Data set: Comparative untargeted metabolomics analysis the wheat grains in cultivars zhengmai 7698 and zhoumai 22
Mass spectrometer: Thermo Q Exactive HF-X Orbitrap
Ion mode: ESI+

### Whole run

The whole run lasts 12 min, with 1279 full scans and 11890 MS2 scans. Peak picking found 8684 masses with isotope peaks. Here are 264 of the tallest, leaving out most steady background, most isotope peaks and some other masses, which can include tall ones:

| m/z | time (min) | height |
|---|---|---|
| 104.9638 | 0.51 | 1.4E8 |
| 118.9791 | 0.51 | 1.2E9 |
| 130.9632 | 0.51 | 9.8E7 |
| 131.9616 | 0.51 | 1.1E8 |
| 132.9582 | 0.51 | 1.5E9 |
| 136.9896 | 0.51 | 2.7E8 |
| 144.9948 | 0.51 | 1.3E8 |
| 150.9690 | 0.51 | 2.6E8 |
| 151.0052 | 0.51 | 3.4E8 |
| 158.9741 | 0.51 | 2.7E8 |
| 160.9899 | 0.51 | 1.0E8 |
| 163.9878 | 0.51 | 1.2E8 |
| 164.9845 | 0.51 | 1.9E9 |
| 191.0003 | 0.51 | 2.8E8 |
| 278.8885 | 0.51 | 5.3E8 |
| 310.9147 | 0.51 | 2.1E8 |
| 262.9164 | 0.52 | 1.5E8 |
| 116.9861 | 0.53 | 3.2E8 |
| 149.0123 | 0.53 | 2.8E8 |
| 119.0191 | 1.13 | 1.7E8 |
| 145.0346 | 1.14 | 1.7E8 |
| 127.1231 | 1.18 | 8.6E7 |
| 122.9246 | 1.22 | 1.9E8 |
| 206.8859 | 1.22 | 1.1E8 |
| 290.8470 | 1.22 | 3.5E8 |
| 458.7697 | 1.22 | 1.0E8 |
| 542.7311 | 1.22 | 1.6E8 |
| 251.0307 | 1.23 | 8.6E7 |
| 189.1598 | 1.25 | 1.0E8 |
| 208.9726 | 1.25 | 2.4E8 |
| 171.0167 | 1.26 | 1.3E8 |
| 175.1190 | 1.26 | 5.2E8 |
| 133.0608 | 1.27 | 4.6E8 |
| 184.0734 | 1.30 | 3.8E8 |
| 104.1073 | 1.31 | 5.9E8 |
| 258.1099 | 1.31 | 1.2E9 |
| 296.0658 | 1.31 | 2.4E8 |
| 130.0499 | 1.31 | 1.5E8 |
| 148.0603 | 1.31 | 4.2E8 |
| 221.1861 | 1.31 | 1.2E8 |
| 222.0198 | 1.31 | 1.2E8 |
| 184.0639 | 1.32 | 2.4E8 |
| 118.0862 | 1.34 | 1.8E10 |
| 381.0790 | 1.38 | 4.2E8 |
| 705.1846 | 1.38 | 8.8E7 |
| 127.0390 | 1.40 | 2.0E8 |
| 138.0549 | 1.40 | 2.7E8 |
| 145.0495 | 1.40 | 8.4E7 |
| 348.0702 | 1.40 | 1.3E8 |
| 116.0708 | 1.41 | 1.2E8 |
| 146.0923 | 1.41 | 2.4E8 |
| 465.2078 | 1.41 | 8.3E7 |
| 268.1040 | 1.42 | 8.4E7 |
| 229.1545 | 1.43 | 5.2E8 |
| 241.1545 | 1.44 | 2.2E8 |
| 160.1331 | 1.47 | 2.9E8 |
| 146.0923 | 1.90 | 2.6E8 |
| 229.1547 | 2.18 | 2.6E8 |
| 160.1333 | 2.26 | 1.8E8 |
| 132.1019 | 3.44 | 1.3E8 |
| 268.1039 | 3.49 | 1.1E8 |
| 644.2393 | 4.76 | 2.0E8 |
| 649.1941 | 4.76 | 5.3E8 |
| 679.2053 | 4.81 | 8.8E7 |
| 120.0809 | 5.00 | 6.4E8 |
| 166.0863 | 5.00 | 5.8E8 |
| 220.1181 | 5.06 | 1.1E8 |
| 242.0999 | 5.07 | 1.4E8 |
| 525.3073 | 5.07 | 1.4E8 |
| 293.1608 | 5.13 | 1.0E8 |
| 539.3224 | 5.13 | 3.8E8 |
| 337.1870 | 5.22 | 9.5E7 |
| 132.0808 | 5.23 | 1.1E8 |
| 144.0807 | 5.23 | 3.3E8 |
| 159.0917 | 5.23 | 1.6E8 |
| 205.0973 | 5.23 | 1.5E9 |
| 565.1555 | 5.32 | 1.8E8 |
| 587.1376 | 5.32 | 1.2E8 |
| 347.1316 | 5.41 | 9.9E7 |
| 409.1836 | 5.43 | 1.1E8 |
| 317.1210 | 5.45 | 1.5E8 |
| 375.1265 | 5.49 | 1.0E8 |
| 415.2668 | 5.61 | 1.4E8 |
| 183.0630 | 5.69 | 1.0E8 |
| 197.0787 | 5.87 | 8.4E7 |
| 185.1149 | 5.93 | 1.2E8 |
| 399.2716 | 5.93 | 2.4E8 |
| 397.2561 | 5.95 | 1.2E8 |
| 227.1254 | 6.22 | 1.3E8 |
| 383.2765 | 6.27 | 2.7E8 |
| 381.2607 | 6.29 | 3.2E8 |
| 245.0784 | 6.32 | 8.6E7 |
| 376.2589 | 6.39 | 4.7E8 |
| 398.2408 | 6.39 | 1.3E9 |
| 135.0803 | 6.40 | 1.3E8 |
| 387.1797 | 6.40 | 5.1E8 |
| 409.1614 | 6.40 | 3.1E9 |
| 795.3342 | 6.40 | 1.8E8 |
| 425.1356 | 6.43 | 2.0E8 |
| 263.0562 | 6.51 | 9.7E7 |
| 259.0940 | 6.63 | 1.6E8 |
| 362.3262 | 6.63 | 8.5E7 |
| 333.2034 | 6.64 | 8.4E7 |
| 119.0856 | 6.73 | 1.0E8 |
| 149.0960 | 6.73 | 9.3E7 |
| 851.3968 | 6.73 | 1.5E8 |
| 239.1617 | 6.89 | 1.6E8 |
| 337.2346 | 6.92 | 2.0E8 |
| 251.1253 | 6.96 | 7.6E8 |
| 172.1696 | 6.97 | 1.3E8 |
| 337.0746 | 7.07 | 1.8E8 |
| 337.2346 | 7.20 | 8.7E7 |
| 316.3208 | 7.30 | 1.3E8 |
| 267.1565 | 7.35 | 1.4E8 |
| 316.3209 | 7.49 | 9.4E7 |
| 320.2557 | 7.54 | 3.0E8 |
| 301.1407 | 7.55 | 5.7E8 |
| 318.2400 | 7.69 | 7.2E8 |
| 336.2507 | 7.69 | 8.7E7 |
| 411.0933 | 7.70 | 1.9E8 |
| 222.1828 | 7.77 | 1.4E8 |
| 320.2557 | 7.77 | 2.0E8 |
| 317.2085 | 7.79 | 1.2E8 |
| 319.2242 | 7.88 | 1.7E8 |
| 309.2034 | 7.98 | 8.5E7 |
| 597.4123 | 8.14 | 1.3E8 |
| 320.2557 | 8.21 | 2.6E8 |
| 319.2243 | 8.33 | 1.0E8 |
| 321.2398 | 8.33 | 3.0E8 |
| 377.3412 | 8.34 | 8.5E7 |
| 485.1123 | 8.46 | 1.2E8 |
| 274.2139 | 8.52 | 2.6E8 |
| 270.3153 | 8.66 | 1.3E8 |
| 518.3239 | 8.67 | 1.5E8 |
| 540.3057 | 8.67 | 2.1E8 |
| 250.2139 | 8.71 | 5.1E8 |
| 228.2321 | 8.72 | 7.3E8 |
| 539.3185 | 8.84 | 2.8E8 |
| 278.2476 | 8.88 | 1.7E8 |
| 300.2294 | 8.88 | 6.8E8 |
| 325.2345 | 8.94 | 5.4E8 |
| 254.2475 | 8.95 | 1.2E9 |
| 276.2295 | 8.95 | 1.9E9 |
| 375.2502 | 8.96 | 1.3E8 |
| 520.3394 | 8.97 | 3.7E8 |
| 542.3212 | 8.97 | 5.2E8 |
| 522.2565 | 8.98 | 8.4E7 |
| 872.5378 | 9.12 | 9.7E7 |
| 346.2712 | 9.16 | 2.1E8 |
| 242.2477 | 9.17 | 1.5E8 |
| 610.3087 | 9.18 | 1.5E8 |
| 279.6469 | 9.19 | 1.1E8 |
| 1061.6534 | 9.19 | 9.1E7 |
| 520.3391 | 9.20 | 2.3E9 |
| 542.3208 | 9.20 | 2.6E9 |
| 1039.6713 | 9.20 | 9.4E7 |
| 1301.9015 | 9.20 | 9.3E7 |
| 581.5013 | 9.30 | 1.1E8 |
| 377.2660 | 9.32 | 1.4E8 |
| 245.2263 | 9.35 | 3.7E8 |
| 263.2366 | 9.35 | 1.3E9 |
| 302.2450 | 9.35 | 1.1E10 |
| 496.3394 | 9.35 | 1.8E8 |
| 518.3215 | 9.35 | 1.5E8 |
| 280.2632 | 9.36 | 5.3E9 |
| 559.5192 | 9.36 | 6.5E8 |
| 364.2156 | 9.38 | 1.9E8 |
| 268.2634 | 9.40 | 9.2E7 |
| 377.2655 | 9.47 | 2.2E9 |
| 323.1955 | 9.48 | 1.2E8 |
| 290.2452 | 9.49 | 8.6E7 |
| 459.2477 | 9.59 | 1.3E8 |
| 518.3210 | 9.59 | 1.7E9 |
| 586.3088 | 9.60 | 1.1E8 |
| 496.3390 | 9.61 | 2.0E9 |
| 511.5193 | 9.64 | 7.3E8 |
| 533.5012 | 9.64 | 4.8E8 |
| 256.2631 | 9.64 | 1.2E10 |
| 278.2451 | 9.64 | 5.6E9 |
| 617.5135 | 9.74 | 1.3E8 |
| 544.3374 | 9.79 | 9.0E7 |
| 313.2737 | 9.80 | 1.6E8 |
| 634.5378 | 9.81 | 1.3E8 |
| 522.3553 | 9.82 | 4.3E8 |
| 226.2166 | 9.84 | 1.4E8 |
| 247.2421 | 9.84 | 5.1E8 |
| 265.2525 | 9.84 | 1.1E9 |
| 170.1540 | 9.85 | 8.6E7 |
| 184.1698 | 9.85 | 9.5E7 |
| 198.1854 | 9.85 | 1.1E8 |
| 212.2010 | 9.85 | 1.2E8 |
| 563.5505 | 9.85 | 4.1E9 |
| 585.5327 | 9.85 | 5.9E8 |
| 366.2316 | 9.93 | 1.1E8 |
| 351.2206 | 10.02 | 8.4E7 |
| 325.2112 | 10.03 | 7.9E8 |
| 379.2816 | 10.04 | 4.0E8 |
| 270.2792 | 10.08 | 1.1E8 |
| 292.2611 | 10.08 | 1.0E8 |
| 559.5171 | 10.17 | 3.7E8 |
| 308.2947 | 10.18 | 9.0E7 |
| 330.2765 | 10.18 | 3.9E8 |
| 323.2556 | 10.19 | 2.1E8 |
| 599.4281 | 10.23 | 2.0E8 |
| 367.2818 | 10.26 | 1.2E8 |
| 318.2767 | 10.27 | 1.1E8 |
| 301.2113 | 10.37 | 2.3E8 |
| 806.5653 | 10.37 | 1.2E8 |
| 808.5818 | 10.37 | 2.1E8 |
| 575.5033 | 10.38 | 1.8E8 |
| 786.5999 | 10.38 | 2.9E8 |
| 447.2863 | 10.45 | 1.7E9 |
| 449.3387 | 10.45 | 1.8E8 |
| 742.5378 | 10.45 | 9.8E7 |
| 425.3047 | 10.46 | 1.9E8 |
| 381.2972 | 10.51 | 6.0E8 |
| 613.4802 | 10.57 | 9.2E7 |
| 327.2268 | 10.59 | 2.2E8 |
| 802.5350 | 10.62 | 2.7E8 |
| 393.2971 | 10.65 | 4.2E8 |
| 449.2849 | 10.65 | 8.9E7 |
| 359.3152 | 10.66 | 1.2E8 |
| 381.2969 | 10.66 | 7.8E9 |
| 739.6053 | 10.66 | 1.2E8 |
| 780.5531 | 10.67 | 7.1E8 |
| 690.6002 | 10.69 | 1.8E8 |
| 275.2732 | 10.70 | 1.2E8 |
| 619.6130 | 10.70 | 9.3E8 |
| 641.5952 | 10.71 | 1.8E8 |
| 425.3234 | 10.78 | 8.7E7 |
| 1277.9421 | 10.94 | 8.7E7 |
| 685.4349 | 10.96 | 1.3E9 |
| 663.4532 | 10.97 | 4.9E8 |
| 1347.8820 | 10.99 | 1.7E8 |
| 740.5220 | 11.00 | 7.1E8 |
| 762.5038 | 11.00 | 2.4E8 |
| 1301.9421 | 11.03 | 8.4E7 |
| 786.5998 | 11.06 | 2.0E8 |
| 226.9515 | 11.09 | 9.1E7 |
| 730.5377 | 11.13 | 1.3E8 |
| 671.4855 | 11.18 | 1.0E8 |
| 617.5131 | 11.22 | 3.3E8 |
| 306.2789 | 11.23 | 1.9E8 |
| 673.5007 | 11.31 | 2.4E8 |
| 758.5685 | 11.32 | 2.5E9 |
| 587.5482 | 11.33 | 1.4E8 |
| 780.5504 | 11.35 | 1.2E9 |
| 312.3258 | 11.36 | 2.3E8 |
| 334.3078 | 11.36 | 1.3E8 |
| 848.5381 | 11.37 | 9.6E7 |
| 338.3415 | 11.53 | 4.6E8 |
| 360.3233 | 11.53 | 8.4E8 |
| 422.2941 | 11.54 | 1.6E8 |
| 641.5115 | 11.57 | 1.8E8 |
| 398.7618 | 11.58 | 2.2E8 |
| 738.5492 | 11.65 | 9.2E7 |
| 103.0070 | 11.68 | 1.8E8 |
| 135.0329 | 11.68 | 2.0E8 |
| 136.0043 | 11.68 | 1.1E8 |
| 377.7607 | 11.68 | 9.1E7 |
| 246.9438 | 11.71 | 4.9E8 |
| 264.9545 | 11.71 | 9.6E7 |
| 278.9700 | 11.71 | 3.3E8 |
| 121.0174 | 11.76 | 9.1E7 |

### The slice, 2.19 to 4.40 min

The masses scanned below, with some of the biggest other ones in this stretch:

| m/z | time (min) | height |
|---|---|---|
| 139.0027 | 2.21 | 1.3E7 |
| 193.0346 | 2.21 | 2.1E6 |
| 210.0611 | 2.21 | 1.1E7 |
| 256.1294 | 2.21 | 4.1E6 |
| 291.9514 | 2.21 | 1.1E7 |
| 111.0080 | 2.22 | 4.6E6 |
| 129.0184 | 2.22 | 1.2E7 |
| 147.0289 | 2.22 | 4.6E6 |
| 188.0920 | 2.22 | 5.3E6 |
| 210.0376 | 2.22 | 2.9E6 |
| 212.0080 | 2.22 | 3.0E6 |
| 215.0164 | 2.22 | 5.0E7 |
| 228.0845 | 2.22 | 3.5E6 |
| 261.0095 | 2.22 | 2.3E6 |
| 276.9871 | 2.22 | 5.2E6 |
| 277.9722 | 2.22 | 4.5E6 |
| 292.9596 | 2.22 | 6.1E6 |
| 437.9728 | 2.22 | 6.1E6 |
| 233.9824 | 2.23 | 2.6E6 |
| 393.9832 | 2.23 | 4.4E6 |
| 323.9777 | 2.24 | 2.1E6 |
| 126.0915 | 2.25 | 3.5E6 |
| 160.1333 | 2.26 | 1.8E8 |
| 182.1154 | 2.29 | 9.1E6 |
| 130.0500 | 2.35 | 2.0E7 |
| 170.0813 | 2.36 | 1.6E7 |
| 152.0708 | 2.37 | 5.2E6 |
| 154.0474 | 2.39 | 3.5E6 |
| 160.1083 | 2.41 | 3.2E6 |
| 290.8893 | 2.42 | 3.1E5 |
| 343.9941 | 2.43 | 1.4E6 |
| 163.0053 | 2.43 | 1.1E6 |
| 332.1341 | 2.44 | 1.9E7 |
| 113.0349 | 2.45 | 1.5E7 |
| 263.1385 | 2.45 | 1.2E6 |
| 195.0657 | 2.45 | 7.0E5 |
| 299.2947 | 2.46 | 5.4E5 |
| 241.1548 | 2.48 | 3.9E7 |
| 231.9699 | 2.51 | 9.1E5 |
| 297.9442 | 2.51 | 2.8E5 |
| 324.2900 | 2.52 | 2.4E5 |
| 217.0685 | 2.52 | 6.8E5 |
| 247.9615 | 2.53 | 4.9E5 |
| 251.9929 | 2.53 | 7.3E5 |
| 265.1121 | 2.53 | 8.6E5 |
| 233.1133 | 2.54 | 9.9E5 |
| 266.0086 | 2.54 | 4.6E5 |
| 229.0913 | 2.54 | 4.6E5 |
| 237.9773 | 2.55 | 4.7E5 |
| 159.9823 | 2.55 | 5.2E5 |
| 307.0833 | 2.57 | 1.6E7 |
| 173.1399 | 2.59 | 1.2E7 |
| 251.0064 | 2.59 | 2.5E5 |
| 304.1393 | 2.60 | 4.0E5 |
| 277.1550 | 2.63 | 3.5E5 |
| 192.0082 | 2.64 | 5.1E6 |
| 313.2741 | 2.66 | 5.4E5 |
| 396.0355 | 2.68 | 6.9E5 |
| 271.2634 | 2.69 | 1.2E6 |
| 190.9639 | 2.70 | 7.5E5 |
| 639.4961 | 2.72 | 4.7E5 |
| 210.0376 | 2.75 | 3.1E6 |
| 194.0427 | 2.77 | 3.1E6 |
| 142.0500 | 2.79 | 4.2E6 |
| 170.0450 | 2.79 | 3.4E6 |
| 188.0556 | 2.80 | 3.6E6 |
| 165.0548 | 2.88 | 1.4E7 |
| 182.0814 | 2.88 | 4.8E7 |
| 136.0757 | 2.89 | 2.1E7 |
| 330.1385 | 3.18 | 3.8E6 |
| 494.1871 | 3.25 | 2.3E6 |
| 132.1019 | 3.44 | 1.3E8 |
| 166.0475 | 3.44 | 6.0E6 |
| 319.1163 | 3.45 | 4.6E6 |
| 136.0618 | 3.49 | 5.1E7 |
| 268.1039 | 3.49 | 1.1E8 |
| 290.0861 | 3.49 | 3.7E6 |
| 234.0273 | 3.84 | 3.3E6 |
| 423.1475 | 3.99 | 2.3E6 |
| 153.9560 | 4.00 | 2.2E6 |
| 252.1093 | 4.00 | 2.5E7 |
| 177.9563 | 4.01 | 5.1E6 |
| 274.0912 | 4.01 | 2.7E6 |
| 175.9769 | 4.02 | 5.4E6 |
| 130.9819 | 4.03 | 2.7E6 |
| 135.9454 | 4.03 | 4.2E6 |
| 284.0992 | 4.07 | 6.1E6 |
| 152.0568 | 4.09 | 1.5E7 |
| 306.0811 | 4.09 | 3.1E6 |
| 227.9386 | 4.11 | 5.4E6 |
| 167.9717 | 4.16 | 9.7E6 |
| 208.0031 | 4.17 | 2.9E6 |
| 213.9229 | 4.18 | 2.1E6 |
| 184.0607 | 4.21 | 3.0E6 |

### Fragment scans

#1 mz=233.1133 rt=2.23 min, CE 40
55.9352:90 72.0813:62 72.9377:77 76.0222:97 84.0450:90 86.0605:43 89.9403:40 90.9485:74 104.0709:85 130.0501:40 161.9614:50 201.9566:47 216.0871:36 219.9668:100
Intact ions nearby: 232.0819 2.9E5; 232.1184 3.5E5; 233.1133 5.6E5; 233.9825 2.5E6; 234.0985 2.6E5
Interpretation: Ion formula probably C9H17N2O5+. A better scan would help confirm this. Some main peaks are unassigned, so the spectrum may be mixed. The spectrum may be mixed.

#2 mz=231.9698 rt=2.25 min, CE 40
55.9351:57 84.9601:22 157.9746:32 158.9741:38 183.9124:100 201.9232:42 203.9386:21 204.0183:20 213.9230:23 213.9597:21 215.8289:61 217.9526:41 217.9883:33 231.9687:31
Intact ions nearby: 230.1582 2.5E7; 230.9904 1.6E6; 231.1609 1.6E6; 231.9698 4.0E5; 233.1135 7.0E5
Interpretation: Likely inorganic or metal-containing ion. (p = 0.80) The spectrum may be mixed.

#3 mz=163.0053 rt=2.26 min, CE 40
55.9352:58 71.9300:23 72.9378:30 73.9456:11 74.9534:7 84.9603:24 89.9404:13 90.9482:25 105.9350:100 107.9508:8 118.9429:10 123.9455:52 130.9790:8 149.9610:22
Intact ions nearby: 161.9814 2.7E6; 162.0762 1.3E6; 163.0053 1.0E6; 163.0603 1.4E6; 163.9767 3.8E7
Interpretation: Likely inorganic or metal-containing ion. (p = 0.80) The spectrum may be mixed.

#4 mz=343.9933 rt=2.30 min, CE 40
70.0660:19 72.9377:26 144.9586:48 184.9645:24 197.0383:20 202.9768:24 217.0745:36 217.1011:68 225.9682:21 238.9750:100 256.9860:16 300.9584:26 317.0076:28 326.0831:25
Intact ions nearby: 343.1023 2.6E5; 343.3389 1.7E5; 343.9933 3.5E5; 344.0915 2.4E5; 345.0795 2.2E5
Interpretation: Likely inorganic or metal-containing ion. A better scan would help confirm this. (p = 0.78) The spectrum may be mixed.

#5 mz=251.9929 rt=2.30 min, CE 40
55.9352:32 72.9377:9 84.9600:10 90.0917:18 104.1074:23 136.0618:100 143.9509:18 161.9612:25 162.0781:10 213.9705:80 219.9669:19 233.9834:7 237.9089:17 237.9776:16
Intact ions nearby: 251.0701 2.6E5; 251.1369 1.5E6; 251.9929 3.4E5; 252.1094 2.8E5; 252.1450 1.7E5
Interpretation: Likely inorganic or metal-containing ion. (p = 0.80) The spectrum may be mixed.

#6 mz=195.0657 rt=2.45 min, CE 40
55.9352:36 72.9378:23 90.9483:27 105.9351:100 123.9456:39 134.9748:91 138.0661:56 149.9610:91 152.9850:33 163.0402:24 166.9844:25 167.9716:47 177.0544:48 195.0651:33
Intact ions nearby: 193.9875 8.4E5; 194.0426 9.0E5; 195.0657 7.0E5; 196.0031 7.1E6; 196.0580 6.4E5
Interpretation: Ion formula probably C10H11O4+. Another ion of the same compound would help confirm this. Some main peaks are unassigned, so the spectrum may be mixed. The spectrum may be mixed.

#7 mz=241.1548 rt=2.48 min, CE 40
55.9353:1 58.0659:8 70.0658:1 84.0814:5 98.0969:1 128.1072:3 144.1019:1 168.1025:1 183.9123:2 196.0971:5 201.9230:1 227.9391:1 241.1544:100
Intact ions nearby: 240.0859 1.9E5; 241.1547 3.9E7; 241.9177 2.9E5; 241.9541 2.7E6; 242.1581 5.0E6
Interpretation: The ion is C12H21N2O3+. (p = 1.00).
Fragment ions:
58.0659 C3H8N+
70.0658 C4H8N+
84.0814 C5H10N+
98.0969 C6H12N+
128.1072 C7H14NO+
144.1019 C7H14NO2+ loss of C5H7NO
168.1025 C9H14NO2+ loss of C3H7NO
196.0971 C10H14NO3+ loss of C2H7N
241.1544 precursor

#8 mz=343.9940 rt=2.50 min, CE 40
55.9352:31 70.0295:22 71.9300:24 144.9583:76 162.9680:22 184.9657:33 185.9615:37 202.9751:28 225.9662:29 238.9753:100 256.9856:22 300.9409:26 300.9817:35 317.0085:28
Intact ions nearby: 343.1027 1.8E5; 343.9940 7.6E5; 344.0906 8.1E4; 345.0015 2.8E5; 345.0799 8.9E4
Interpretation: Likely inorganic or metal-containing ion. (p = 0.80)

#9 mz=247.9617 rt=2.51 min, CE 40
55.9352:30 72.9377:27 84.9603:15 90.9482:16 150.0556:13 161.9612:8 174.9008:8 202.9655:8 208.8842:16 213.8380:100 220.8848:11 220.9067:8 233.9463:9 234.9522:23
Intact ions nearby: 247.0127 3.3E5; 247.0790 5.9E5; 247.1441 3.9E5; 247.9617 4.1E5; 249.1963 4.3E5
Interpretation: Likely inorganic or metal-containing ion. (p = 0.65)

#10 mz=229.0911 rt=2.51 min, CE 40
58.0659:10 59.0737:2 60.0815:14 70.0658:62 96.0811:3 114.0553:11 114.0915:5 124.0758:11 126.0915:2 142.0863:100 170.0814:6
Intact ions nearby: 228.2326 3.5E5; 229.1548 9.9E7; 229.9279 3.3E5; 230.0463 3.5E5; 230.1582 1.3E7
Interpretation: No formula scored well. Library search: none. The spectrum may be mixed.

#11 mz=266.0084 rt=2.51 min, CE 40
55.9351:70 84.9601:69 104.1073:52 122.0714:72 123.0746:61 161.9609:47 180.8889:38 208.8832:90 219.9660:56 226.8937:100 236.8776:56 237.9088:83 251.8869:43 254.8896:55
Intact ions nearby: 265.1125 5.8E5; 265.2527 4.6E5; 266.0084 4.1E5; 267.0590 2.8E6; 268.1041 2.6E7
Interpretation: Likely inorganic or metal-containing ion. (p = 0.80) The spectrum may be mixed.

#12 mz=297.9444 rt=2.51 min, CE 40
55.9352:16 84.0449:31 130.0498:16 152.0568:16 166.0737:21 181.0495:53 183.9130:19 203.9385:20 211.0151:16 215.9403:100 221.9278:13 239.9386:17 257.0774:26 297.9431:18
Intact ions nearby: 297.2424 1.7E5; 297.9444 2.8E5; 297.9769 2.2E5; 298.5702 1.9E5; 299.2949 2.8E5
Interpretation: Low-mass fragments fit 84.0449 C4H6NO+. Commonly read as 84.0449 (glutamate or glutamine fragment), though other structures fit. No formula scored well. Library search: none. The spectrum may be mixed.

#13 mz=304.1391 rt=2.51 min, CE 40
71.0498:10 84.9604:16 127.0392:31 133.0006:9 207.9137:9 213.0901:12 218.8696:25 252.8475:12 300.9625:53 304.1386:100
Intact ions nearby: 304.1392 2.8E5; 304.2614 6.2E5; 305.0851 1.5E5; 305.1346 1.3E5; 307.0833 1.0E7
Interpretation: Low-mass fragments fit 127.0392 C6H7O3+, 71.0498 C4H7O+. No formula scored well. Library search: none. The spectrum may be mixed.

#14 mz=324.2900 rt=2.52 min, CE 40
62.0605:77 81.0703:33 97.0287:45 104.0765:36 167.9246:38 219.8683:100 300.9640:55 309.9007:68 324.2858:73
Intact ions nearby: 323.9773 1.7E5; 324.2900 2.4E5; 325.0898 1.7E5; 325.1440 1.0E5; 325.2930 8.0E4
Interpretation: Fragments are those of a N-acylethanolamine. Mass fits NAE 18:2, C20H37NO2, as [M+H]+. The chain is known only by its carbons and double bonds.
Fragment ions:
62.0605 C2H8NO+
81.0703 C6H9+
97.0287 C5H5O2+

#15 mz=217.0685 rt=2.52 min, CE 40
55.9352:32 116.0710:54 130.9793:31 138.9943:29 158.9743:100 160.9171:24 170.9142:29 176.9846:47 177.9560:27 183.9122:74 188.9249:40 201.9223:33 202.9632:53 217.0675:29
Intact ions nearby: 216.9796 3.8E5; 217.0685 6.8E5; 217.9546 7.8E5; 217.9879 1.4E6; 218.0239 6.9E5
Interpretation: Likely inorganic or metal-containing ion. (p = 0.80) The spectrum may be mixed.

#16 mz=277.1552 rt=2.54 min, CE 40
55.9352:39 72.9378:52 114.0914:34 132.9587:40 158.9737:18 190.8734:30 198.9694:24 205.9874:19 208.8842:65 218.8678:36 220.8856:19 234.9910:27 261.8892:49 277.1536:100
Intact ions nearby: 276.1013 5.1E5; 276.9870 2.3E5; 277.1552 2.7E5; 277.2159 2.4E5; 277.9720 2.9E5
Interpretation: Likely inorganic or metal-containing ion. (p = 0.80) The spectrum may be mixed.

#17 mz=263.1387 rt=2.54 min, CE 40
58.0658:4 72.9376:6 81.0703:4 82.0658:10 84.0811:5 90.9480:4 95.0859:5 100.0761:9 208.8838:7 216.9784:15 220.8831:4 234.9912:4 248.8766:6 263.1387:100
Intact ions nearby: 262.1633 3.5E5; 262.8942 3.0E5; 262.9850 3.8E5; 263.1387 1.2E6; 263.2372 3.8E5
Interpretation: Ion formula probably C14H19N2O3+. This spectrum alone may not be enough to confirm it. The spectrum may be mixed.

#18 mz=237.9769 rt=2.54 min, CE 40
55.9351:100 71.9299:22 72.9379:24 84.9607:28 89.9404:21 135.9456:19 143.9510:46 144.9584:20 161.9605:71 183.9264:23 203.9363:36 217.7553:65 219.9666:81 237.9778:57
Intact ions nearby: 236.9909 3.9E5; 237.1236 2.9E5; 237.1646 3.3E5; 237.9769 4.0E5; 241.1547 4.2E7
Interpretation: Likely inorganic or metal-containing ion. (p = 0.80) The spectrum may be mixed.

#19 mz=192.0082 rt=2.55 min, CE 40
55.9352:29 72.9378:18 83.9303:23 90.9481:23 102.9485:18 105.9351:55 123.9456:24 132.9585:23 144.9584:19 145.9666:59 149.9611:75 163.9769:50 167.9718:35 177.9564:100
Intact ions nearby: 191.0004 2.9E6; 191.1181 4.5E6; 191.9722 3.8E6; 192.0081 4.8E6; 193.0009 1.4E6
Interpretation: Likely inorganic or metal-containing ion. (p = 0.80) The spectrum may be mixed.

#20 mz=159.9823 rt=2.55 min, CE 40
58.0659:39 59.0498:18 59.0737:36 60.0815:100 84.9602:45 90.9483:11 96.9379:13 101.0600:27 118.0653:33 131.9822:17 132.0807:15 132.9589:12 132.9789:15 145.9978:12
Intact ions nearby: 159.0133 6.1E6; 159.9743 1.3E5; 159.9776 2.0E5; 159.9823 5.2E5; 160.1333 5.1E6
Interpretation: No formula scored well. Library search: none. The spectrum may be mixed.

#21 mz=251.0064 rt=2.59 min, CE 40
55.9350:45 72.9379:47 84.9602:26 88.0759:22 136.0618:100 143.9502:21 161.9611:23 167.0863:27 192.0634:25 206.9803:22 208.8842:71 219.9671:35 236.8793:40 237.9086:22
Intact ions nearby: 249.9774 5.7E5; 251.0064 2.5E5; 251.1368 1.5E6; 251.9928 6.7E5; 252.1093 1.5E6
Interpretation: Likely inorganic or metal-containing ion. (p = 0.65) The spectrum may be mixed.

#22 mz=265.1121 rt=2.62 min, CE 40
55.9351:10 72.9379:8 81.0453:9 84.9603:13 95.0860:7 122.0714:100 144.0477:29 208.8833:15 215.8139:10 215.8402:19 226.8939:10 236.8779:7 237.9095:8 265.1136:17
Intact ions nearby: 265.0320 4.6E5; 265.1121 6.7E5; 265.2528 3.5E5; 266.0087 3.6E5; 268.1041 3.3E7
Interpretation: The ion is C12H17N4OS+. (p = 0.96). Likely class: Diazines.
Fragment ions:
81.0453 C4H5N2+
95.0860 C7H11+
122.0714 C6H8N3+
144.0477 C6H10NOS+
265.1136 precursor

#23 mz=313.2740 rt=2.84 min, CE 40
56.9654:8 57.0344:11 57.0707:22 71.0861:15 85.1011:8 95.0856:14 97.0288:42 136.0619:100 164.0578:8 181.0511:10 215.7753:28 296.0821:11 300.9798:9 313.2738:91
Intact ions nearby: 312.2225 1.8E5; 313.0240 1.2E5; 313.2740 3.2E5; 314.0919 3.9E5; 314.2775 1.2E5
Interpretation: Low-mass fragments fit 97.0288 C5H5O2+, 95.0856 C7H11+, 85.1011 C6H13+, 71.0861 C5H11+, 57.0707 C4H9+, 57.0344 C3H5O+. No formula scored well. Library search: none.

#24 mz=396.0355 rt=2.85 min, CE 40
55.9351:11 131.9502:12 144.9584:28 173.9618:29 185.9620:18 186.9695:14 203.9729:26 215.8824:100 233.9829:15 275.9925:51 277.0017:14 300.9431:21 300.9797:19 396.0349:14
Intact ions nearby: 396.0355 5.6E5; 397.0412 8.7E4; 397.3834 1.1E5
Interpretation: Likely inorganic or metal-containing ion. (p = 0.65)

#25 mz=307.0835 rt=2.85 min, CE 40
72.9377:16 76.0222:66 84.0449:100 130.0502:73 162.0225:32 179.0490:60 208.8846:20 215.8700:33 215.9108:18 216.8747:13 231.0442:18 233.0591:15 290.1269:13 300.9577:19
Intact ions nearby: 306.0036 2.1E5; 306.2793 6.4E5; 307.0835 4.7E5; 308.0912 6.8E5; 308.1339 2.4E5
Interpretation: Low-mass fragments fit 84.0449 C4H6NO+. Commonly read as 84.0449 (glutamate or glutamine fragment), though other structures fit. No formula scored well. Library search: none.

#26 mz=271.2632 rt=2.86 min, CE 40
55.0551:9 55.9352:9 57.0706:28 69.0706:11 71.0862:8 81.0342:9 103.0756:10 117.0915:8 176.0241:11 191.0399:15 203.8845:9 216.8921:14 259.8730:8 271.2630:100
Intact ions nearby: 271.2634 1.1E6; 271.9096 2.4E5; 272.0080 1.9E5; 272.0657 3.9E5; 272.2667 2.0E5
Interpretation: Ion formula probably C17H35O2+. The spectrum may be mixed.

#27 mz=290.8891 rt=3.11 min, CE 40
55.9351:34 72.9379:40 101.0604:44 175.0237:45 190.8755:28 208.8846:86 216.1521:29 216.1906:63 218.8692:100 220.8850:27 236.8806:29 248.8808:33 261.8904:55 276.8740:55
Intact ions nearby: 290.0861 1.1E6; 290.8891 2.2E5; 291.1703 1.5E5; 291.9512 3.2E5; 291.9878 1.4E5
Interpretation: Likely inorganic or metal-containing ion. (p = 0.80) The spectrum may be mixed.

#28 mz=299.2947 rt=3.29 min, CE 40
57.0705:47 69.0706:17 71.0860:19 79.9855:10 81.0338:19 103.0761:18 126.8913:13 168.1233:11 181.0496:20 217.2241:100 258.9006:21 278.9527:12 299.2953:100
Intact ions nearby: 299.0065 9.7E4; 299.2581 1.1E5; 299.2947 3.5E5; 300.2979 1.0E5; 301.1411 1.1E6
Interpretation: Ion formula probably C19H39O2+.

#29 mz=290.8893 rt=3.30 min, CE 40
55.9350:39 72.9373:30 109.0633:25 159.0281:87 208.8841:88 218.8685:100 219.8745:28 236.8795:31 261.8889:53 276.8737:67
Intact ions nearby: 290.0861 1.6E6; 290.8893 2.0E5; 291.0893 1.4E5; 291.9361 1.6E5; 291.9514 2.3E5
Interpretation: Likely inorganic or metal-containing ion. (p = 0.80) The spectrum may be mixed.

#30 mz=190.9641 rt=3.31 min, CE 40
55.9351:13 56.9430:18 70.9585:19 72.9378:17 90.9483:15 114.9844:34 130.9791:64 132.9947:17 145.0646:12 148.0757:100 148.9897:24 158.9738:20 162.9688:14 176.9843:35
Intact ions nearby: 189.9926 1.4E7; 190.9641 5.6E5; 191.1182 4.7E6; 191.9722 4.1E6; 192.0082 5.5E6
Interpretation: Likely inorganic or metal-containing ion. (p = 0.80) The spectrum may be mixed.

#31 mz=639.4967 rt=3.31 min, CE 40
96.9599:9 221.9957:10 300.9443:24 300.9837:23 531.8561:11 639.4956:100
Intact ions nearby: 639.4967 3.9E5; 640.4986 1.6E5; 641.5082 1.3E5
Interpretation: Ion formula probably C39H68NaO5+. Another ion of the same compound would help confirm this.

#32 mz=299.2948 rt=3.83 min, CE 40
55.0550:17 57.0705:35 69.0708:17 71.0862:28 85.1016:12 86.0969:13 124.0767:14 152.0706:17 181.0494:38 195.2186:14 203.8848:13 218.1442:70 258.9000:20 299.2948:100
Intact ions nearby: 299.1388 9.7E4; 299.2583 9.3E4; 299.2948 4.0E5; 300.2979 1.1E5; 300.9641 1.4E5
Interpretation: Low-mass fragments fit 86.0969 C5H12N+, 85.1016 C6H13+, 71.0862 C5H11+, 69.0708 C5H9+, 57.0705 C4H9+, 55.0550 C4H7+. Commonly read as 86.0969 (leucine or isoleucine immonium), though other structures fit. No formula scored well. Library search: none.

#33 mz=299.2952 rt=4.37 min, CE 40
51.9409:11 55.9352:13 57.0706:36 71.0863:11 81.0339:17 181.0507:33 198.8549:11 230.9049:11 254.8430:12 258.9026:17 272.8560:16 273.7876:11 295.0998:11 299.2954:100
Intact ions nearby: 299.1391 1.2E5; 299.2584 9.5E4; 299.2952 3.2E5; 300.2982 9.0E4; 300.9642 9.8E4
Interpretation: Ion formula probably C19H39O2+. The spectrum may be mixed.

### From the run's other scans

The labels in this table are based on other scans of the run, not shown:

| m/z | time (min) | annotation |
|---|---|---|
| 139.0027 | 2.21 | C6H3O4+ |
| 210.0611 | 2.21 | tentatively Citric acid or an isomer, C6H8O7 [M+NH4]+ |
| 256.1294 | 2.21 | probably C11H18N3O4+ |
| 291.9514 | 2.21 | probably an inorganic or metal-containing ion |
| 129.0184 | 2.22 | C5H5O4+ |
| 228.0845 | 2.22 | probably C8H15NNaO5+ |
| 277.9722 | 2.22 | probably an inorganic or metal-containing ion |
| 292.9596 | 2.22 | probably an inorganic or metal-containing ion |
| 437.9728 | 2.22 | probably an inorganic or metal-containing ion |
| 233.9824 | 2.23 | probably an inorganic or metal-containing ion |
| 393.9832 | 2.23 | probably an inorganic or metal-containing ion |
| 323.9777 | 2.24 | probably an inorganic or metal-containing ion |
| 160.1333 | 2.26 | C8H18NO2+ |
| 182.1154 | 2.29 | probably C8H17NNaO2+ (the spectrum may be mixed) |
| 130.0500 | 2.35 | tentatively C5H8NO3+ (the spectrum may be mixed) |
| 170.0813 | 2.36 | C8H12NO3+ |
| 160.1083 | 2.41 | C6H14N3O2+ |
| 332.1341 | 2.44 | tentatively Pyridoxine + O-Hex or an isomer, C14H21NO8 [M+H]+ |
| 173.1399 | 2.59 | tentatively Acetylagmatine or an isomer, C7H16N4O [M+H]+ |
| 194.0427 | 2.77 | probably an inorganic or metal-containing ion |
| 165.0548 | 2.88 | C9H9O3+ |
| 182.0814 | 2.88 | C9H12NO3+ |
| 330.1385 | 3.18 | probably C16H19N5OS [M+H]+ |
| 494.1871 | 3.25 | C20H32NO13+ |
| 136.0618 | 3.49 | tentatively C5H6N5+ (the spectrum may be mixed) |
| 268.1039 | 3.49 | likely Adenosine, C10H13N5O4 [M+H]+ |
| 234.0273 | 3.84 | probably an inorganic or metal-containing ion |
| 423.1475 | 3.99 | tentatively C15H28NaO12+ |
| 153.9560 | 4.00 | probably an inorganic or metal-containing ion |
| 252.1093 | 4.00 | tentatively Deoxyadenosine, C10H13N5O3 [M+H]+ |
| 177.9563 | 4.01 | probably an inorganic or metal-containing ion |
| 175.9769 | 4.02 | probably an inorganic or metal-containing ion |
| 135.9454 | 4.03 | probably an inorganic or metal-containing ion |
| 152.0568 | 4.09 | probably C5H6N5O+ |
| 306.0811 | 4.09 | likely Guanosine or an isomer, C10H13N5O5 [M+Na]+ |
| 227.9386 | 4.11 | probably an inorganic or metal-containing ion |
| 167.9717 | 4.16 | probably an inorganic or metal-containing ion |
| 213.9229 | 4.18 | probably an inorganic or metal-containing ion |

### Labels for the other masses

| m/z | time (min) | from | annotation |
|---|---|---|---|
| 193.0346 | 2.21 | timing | probably [M+H]+ of the molecule that gives 210.0611 (tentatively Citric acid or an isomer) |
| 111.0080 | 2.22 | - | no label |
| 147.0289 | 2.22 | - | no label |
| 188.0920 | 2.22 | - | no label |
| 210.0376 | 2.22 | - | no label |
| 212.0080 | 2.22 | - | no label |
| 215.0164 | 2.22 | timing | probably [M+Na]+ of the molecule that gives 210.0611 (tentatively Citric acid or an isomer) |
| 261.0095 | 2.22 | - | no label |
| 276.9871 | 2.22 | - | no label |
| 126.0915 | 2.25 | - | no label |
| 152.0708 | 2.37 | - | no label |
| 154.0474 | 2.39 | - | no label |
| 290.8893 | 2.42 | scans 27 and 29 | probably an inorganic or metal-containing ion |
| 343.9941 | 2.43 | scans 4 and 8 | probably an inorganic or metal-containing ion |
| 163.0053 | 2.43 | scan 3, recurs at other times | probably an inorganic or metal-containing ion (perhaps background, or a peak's tail) |
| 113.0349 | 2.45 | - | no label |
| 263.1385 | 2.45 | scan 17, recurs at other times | tentatively C14H19N2O3+ (the spectrum may be mixed) (perhaps background, or a peak's tail) |
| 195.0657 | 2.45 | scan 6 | tentatively C10H11O4+ (the spectrum may be mixed) |
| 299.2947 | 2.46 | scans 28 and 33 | tentatively C19H39O2+ |
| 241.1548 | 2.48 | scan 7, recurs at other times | C12H21N2O3+ (perhaps background, or a peak's tail) |
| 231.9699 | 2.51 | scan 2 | probably an inorganic or metal-containing ion |
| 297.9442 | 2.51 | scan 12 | no label |
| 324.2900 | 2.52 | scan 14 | NAE 18:2, C20H37NO2 [M+H]+ |
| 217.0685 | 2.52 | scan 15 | probably an inorganic or metal-containing ion |
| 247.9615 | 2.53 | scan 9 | probably an inorganic or metal-containing ion |
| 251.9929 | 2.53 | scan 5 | probably an inorganic or metal-containing ion |
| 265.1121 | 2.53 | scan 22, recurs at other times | C12H17N4OS+ (perhaps background, or a peak's tail) |
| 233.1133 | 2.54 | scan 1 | tentatively C9H17N2O5+ (the spectrum may be mixed) |
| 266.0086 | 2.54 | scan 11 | probably an inorganic or metal-containing ion |
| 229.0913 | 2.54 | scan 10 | no label |
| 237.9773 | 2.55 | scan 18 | probably an inorganic or metal-containing ion |
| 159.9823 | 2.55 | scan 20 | no label |
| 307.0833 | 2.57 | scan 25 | no label |
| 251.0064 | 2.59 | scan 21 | probably an inorganic or metal-containing ion |
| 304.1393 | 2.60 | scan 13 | no label |
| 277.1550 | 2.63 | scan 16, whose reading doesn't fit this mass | no label |
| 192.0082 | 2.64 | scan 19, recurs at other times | probably an inorganic or metal-containing ion (perhaps background, or a peak's tail) |
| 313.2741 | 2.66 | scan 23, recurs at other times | no label (perhaps background, or a peak's tail) |
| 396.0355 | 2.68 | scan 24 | probably an inorganic or metal-containing ion |
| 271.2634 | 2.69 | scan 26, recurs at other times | tentatively C17H35O2+ (the spectrum may be mixed) (perhaps background, or a peak's tail) |
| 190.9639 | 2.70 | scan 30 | probably an inorganic or metal-containing ion |
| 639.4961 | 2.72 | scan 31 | tentatively C39H68NaO5+ |
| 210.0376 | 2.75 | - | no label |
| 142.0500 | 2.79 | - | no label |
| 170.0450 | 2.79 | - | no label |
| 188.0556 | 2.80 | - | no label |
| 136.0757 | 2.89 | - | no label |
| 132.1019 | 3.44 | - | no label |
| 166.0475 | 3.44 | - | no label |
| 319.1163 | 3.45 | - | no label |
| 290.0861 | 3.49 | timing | probably [M+Na]+ of the molecule that gives 268.1039 (likely Adenosine) |
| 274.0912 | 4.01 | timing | probably [M+Na]+ of the molecule that gives 252.1093 (tentatively Deoxyadenosine) |
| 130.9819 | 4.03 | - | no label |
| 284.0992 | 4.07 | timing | probably [M+H]+ of the molecule that gives 306.0811 (likely Guanosine or an isomer) |
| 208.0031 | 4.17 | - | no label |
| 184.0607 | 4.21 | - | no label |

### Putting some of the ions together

- At 2.21 min, 3 masses probably come from one molecule, tentatively Citric acid or an isomer (C6H8O7): 210.0611 [M+NH4]+, 193.0346 [M+H]+ and 215.0164 [M+Na]+.
- At 3.49 min, 2 masses probably come from one molecule, likely Adenosine (C10H13N5O4): 268.1039 [M+H]+ and 290.0861 [M+Na]+.
- At 4.00 min, 2 masses probably come from one molecule, tentatively Deoxyadenosine (C10H13N5O3): 252.1093 [M+H]+ and 274.0912 [M+Na]+.
- At 4.09 min, 2 masses probably come from one molecule, likely Guanosine or an isomer (C10H13N5O5): 306.0811 [M+Na]+ and 284.0992 [M+H]+.